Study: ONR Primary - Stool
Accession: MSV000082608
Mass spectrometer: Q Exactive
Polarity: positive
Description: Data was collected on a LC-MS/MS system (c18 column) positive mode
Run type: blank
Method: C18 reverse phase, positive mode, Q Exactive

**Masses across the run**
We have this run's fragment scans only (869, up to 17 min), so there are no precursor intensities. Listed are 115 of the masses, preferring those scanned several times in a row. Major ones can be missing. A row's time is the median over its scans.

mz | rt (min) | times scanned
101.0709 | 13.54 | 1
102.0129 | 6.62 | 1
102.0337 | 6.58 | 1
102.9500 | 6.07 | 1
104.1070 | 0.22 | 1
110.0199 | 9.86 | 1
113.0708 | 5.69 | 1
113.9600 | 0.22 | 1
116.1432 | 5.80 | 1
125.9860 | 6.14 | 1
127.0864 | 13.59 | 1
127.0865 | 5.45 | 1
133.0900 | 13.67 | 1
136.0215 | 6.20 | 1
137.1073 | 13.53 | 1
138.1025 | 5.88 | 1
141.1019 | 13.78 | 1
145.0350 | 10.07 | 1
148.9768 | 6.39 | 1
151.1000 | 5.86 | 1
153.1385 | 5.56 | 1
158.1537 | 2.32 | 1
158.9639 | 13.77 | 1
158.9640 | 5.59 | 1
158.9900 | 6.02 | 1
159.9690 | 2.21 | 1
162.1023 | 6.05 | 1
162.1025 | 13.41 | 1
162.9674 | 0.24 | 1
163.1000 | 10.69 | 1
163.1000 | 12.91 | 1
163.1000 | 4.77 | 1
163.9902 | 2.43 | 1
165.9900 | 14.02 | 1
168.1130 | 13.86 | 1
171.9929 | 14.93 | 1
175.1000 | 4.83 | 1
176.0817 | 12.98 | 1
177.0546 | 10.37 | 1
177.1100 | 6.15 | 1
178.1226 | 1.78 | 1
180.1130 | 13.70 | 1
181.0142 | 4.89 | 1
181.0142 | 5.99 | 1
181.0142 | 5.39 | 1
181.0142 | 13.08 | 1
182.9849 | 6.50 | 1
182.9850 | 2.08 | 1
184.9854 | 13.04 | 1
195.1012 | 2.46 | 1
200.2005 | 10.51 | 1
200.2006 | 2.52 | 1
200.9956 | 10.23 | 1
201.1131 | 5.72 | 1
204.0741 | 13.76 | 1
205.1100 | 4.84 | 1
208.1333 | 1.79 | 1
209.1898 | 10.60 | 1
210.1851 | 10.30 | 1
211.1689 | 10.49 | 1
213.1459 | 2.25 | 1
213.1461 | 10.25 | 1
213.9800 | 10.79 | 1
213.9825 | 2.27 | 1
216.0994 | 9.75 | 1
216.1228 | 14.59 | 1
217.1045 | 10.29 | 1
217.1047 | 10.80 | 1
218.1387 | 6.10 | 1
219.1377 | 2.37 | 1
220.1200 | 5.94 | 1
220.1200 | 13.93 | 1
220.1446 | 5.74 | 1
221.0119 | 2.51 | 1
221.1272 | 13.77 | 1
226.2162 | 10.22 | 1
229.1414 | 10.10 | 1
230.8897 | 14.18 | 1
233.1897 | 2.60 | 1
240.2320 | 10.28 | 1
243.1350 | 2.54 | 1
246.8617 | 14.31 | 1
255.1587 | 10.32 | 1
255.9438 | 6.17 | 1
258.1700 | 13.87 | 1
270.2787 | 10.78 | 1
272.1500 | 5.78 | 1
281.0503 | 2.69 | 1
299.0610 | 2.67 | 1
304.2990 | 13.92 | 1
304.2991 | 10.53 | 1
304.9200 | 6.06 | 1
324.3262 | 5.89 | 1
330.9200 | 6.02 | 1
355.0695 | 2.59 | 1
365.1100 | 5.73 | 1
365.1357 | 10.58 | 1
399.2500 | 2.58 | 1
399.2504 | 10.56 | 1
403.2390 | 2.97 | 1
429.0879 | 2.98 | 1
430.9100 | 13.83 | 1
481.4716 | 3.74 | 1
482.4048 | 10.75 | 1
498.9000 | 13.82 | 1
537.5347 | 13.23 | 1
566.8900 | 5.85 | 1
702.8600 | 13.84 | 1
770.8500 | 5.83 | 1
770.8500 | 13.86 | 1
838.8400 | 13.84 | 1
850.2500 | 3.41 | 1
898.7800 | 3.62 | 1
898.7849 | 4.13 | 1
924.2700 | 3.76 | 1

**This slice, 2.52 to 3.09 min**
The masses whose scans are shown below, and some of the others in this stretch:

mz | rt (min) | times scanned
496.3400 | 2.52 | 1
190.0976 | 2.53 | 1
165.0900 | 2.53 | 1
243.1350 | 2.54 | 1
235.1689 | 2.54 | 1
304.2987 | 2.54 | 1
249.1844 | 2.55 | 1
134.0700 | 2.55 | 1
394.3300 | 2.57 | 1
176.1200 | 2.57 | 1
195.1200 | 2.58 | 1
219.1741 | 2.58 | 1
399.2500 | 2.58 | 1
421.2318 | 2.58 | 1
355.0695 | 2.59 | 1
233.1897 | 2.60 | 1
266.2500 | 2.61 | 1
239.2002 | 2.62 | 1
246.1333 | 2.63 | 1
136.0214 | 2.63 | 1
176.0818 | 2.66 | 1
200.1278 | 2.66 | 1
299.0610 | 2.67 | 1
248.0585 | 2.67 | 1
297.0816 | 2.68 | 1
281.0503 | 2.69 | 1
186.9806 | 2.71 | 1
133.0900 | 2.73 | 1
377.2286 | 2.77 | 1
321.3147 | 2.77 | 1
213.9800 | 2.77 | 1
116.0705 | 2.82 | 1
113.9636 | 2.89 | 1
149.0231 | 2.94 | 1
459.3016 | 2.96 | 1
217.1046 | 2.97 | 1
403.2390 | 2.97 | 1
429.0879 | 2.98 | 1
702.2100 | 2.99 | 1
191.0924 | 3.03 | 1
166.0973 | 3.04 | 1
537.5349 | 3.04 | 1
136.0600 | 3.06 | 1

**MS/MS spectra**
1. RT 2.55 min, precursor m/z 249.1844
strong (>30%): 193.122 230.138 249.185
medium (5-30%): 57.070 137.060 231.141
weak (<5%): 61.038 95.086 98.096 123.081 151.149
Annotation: [M+H]+ of C16H24O2; best candidate, uncertain: 3',5'-Bis(tert-butyl)-4'-hydroxyacetophenone, CC(=O)c1cc(C(C)(C)C)c(O)c(C(C)(C)C)c1.
Ranked candidates for C16H24O2 [M+H]+:
0.54 3',5'-Bis(tert-butyl)-4'-hydroxyacetophenone, CC(=O)c1cc(C(C)(C)C)c(O)c(C(C)(C)C)c1
0.46 other
Peaks:
249.185: C16H25O2+ (precursor)
193.122: C12H17O2+ loss of C4H8
151.149: C11H19+ loss of C5H6O2
137.060: C8H9O2+ loss of C8H16
123.081: C8H11O+ loss of C8H14O
95.086: C7H11+ loss of C9H14O2
57.070: C4H9+ loss of C12H16O2

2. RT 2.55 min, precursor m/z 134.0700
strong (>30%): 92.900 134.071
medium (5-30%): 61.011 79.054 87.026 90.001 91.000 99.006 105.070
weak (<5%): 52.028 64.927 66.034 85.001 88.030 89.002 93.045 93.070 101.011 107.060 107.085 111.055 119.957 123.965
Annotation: Fragments with one fitting formula: 107.060 C6H7N2+, 93.045 C5H5N2+, 79.054 C6H7+, 66.034 C4H4N+. No confident formula. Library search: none.

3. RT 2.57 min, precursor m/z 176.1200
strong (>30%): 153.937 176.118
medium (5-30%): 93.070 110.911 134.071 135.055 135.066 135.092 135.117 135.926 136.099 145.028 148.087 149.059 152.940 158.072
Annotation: Fragments with one fitting formula: 135.117 C10H15+, 135.092 C8H11N2+, 93.070 C7H9+. No confident formula. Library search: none.

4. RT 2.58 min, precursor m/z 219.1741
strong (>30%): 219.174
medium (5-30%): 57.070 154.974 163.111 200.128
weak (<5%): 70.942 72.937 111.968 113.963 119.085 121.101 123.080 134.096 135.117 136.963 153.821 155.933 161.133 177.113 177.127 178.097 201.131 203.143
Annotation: C15H23O+; most likely C15H22O as [M+H]+. No structure assigned.
Ranked candidates for C15H22O [M+H]+:
0.22 3,5-Di-tert-butylbenzaldehyde, CC(C)(C)c1cc(C=O)cc(C(C)(C)C)c1
0.10 C=C1C=C(C(C)(C)C)C(=O)C(C(C)(C)C)=C1
0.68 other
Peaks:
219.174: C15H23O+ (precursor)
203.143: C14H19O+ loss of CH4
163.111: C11H15O+ loss of C4H8
161.133: C12H17+ loss of C3H6O
135.117: C10H15+ loss of C5H8O
123.080: C8H11O+ loss of C7H12
121.101: C9H13+ loss of C6H10O
119.085: C9H11+ loss of C6H12O
57.070: C4H9+ loss of C11H14O

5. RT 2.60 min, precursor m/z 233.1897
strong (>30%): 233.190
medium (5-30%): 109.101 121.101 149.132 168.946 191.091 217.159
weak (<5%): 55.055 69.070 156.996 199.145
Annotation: Best ion formula, uncertain: C16H25O+.
Ranked candidates for C16H24O [M+H]+:
0.13 4,8,12-trimethyltrideca-3,5,7,11-tetraen-2-one, CC(=O)C=C(C)C=CC=C(C)CCC=C(C)C
0.03 9,13-dimethyltetradeca-1,6,8,12-tetraen-5-one, C=CCCC(=O)C=CC=C(C)CCC=C(C)C
0.84 other
Peaks:
233.190: C16H25O+ (precursor)
217.159: C15H21O+ loss of CH4
149.132: C11H17+ loss of C5H8O
121.101: C9H13+ loss of C7H12O
109.101: C8H13+ loss of C8H12O
69.070: C5H9+ loss of C11H16O
55.055: C4H7+ loss of C12H18O

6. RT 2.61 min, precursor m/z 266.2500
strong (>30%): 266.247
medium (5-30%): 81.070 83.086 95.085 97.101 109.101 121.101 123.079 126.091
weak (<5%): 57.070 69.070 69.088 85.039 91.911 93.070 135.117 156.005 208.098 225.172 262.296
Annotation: Fragments with one fitting formula: 57.070 C4H9+. No confident formula. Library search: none.

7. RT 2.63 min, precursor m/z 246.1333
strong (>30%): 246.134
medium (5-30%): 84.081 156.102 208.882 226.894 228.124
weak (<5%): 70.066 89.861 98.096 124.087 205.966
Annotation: Best ion formula, uncertain: C11H20NO5+. The call may need more than this one scan.
Peaks:
246.134: C11H20NO5+ (precursor)
228.124: C11H18NO4+ loss of H2O
156.102: C8H14NO2+ loss of C3H6O3
98.096: C6H12N+ loss of C5H8O5
84.081: C5H10N+ loss of C6H10O5
70.066: C4H8N+ loss of C7H12O5

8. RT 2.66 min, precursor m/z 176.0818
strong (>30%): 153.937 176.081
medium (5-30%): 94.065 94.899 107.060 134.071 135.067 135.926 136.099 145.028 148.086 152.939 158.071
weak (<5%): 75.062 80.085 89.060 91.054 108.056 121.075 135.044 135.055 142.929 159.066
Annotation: Best ion formula, uncertain: C9H10N3O+. The call may need more than this one scan.

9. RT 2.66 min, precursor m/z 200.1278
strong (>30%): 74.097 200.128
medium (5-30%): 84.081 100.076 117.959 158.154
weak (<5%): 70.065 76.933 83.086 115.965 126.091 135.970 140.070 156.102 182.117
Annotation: Composition C10H18NO3+; not identified further.
Peaks:
200.128: C10H18NO3+ (precursor)
182.117: C10H16NO2+ loss of H2O
156.102: C8H14NO2+ loss of C2H4O
126.091: C7H12NO+ loss of C3H6O2
100.076: C5H10NO+ loss of C5H8O2
84.081: C5H10N+ loss of C5H8O3
83.086: C6H11+ loss of C4H7NO3
74.097: C4H12N+ loss of C6H6O3
70.065: C4H8N+ loss of C6H10O3

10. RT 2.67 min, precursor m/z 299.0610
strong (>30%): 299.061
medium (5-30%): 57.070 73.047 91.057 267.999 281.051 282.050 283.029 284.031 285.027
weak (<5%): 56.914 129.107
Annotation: Best ion formula, uncertain: C22H7N2+. May be an in-source fragment.

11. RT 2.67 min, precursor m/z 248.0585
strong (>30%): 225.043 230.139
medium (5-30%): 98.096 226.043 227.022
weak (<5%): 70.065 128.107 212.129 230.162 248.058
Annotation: Reads as siloxane background ion. This scan alone may not settle the call.

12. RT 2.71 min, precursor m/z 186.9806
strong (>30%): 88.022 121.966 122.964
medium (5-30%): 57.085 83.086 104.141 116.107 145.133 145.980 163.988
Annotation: Neutral losses: CH2O2 + H2O to 122.964. No confident formula. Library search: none.

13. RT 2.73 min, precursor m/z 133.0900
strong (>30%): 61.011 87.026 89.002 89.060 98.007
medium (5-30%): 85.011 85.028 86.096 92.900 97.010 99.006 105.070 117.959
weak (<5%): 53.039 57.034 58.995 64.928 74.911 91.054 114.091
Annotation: Fragments with one fitting formula: 105.070 C8H9+, 86.096 C5H12N+. No confident formula. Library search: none.

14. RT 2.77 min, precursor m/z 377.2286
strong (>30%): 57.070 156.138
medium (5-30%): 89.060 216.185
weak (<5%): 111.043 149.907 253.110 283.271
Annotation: Fragments with one fitting formula: 156.138 C9H18NO+, 89.060 C4H9O2+, 57.070 C4H9+. Candidate ion formulas, none certain: C17H33N2O7+, score 0.09. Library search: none.

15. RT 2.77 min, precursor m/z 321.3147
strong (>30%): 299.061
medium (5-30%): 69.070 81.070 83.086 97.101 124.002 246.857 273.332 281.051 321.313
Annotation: Fragments with one fitting formula: 97.101 C7H13+, 83.086 C6H11+, 81.070 C6H9+, 69.070 C5H9+. No confident formula. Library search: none.

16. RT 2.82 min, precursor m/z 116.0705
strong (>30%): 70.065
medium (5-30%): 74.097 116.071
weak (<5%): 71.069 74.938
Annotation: Likely Proline, O=C(O)C1CCCN1 or a close isomer (C5H9NO2, [M+H]+). Likely class: Carboxylic acids and derivatives.
Ranked candidates for C5H9NO2 [M+H]+:
0.40 Proline, O=C(O)C1CCCN1
0.03 2-(prop-1-enylamino)acetic acid, CC=CNCC(=O)O
0.57 other
Peaks:
116.071: C5H10NO2+ (precursor)
70.065: C4H8N+ loss of CH2O2

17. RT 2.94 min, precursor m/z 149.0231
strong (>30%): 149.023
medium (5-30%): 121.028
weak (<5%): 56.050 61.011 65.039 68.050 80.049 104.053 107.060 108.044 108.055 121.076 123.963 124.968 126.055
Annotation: Best ion formula, uncertain: C8H5O3+.

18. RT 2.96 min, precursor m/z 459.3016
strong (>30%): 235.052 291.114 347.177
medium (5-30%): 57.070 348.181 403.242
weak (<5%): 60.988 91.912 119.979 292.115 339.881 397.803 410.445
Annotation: C28H44O3P+; most likely C28H43O3P as [M+H]+. No structure assigned. Likely class: Benzene and substituted derivatives.
Ranked candidates for C28H43O3P [M+H]+:
0.36 bis(2,4-ditert-butylphenyl) hydrogen phosphite, CC(C)(C)c1ccc(OP(O)Oc2ccc(C(C)(C)C)cc2C(C)(C)C)c(C(C)(C)C)c1
0.03 bis(3,5-ditert-butylphenyl) hydrogen phosphite, CC(C)(C)c1cc(OP(O)Oc2cc(C(C)(C)C)cc(C(C)(C)C)c2)cc(C(C)(C)C)c1
0.03 bis(3,4-ditert-butylphenyl) hydrogen phosphite, CC(C)(C)c1ccc(OP(O)Oc2ccc(C(C)(C)C)c(C(C)(C)C)c2)cc1C(C)(C)C
0.58 other
Peaks:
347.177: C20H28O3P+ loss of C8H16
291.114: C16H20O3P+ loss of C12H24
235.052: C12H12O3P+
57.070: C4H9+

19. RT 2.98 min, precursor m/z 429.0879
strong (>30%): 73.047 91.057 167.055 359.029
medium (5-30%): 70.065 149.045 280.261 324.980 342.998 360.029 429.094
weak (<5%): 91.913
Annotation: Reads as siloxane background ion.

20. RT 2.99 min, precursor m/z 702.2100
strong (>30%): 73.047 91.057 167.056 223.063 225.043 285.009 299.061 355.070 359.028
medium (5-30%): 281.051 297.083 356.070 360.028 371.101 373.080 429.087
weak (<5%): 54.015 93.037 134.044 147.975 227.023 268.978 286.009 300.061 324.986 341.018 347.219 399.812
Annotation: Reads as siloxane background ion.

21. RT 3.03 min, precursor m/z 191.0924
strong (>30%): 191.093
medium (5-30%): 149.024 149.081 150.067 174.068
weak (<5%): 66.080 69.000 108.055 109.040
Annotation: Best ion formula, uncertain: C9H11N4O+. The call may need more than this one scan.
Peaks:
191.093: C9H11N4O+ (precursor)
150.067: C7H8N3O+ loss of C2H3N
149.081: C7H9N4+ loss of C2H2O
109.040: C5H5N2O+ loss of C4H6N2
108.055: C5H6N3+ loss of C4H5NO

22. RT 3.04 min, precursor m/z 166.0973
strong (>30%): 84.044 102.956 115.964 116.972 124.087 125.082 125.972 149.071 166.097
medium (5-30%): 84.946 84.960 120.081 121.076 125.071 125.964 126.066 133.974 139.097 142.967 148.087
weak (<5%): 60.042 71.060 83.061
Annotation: Composition C8H12N3O+; not identified further.

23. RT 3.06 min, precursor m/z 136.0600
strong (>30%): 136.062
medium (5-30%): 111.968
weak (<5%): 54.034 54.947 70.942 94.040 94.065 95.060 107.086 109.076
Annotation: Best ion formula, uncertain: C5H6N5+.

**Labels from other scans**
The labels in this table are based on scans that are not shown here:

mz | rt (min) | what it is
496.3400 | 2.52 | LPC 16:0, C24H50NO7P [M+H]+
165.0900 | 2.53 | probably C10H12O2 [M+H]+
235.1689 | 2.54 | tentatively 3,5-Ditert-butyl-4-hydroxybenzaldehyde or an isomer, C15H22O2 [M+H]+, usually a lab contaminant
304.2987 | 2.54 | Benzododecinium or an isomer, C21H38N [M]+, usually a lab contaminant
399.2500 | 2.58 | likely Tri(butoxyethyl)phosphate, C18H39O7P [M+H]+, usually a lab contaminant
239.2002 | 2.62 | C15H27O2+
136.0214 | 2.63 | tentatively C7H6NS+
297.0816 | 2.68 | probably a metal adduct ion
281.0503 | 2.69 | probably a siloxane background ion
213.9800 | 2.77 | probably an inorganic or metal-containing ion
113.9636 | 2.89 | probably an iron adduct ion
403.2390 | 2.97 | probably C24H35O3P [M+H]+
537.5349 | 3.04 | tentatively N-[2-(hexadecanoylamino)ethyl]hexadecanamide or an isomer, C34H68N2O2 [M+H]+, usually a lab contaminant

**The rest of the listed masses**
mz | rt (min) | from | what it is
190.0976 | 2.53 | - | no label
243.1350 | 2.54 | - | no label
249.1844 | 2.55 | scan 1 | tentatively 3',5'-Bis(tert-butyl)-4'-hydroxyacetophenone, C16H24O2 [M+H]+, usually a lab contaminant
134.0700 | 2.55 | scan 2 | no label
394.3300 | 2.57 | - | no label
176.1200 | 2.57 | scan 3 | no label
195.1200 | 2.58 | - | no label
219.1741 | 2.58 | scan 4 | probably C15H22O [M+H]+
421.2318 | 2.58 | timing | probably [M+Na]+ of the molecule that gives 399.2500 (likely Tri(butoxyethyl)phosphate), usually a lab contaminant
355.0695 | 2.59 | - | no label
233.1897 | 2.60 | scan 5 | tentatively C16H25O+
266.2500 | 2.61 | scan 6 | no label
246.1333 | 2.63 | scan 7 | tentatively C11H20NO5+
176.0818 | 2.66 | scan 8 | tentatively C9H10N3O+
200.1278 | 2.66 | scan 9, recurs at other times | C10H18NO3+ (perhaps background, or a peak's tail)
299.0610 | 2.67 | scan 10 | tentatively C22H7N2+
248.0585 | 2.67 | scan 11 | probably a siloxane background ion
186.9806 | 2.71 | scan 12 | no label
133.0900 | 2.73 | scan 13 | no label
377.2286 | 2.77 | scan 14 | no label
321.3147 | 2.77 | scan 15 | no label
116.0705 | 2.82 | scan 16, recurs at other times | likely Proline or an isomer, C5H9NO2 [M+H]+ (perhaps background, or a peak's tail)
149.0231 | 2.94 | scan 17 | tentatively C8H5O3+
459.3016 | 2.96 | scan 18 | probably C28H43O3P [M+H]+
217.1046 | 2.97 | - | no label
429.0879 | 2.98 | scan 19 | probably a siloxane background ion
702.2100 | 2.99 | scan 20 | probably a siloxane background ion
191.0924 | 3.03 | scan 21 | tentatively C9H11N4O+
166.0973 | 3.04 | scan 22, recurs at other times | probably C8H12N3O+ (perhaps background, or a peak's tail)
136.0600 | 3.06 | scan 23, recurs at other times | tentatively C5H6N5+ (perhaps background, or a peak's tail)

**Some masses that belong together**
- At 2.58 min, 2 masses probably come from one molecule, likely Tri(butoxyethyl)phosphate (C18H39O7P), usually a lab contaminant: 399.2500 [M+H]+ and 421.2318 [M+Na]+.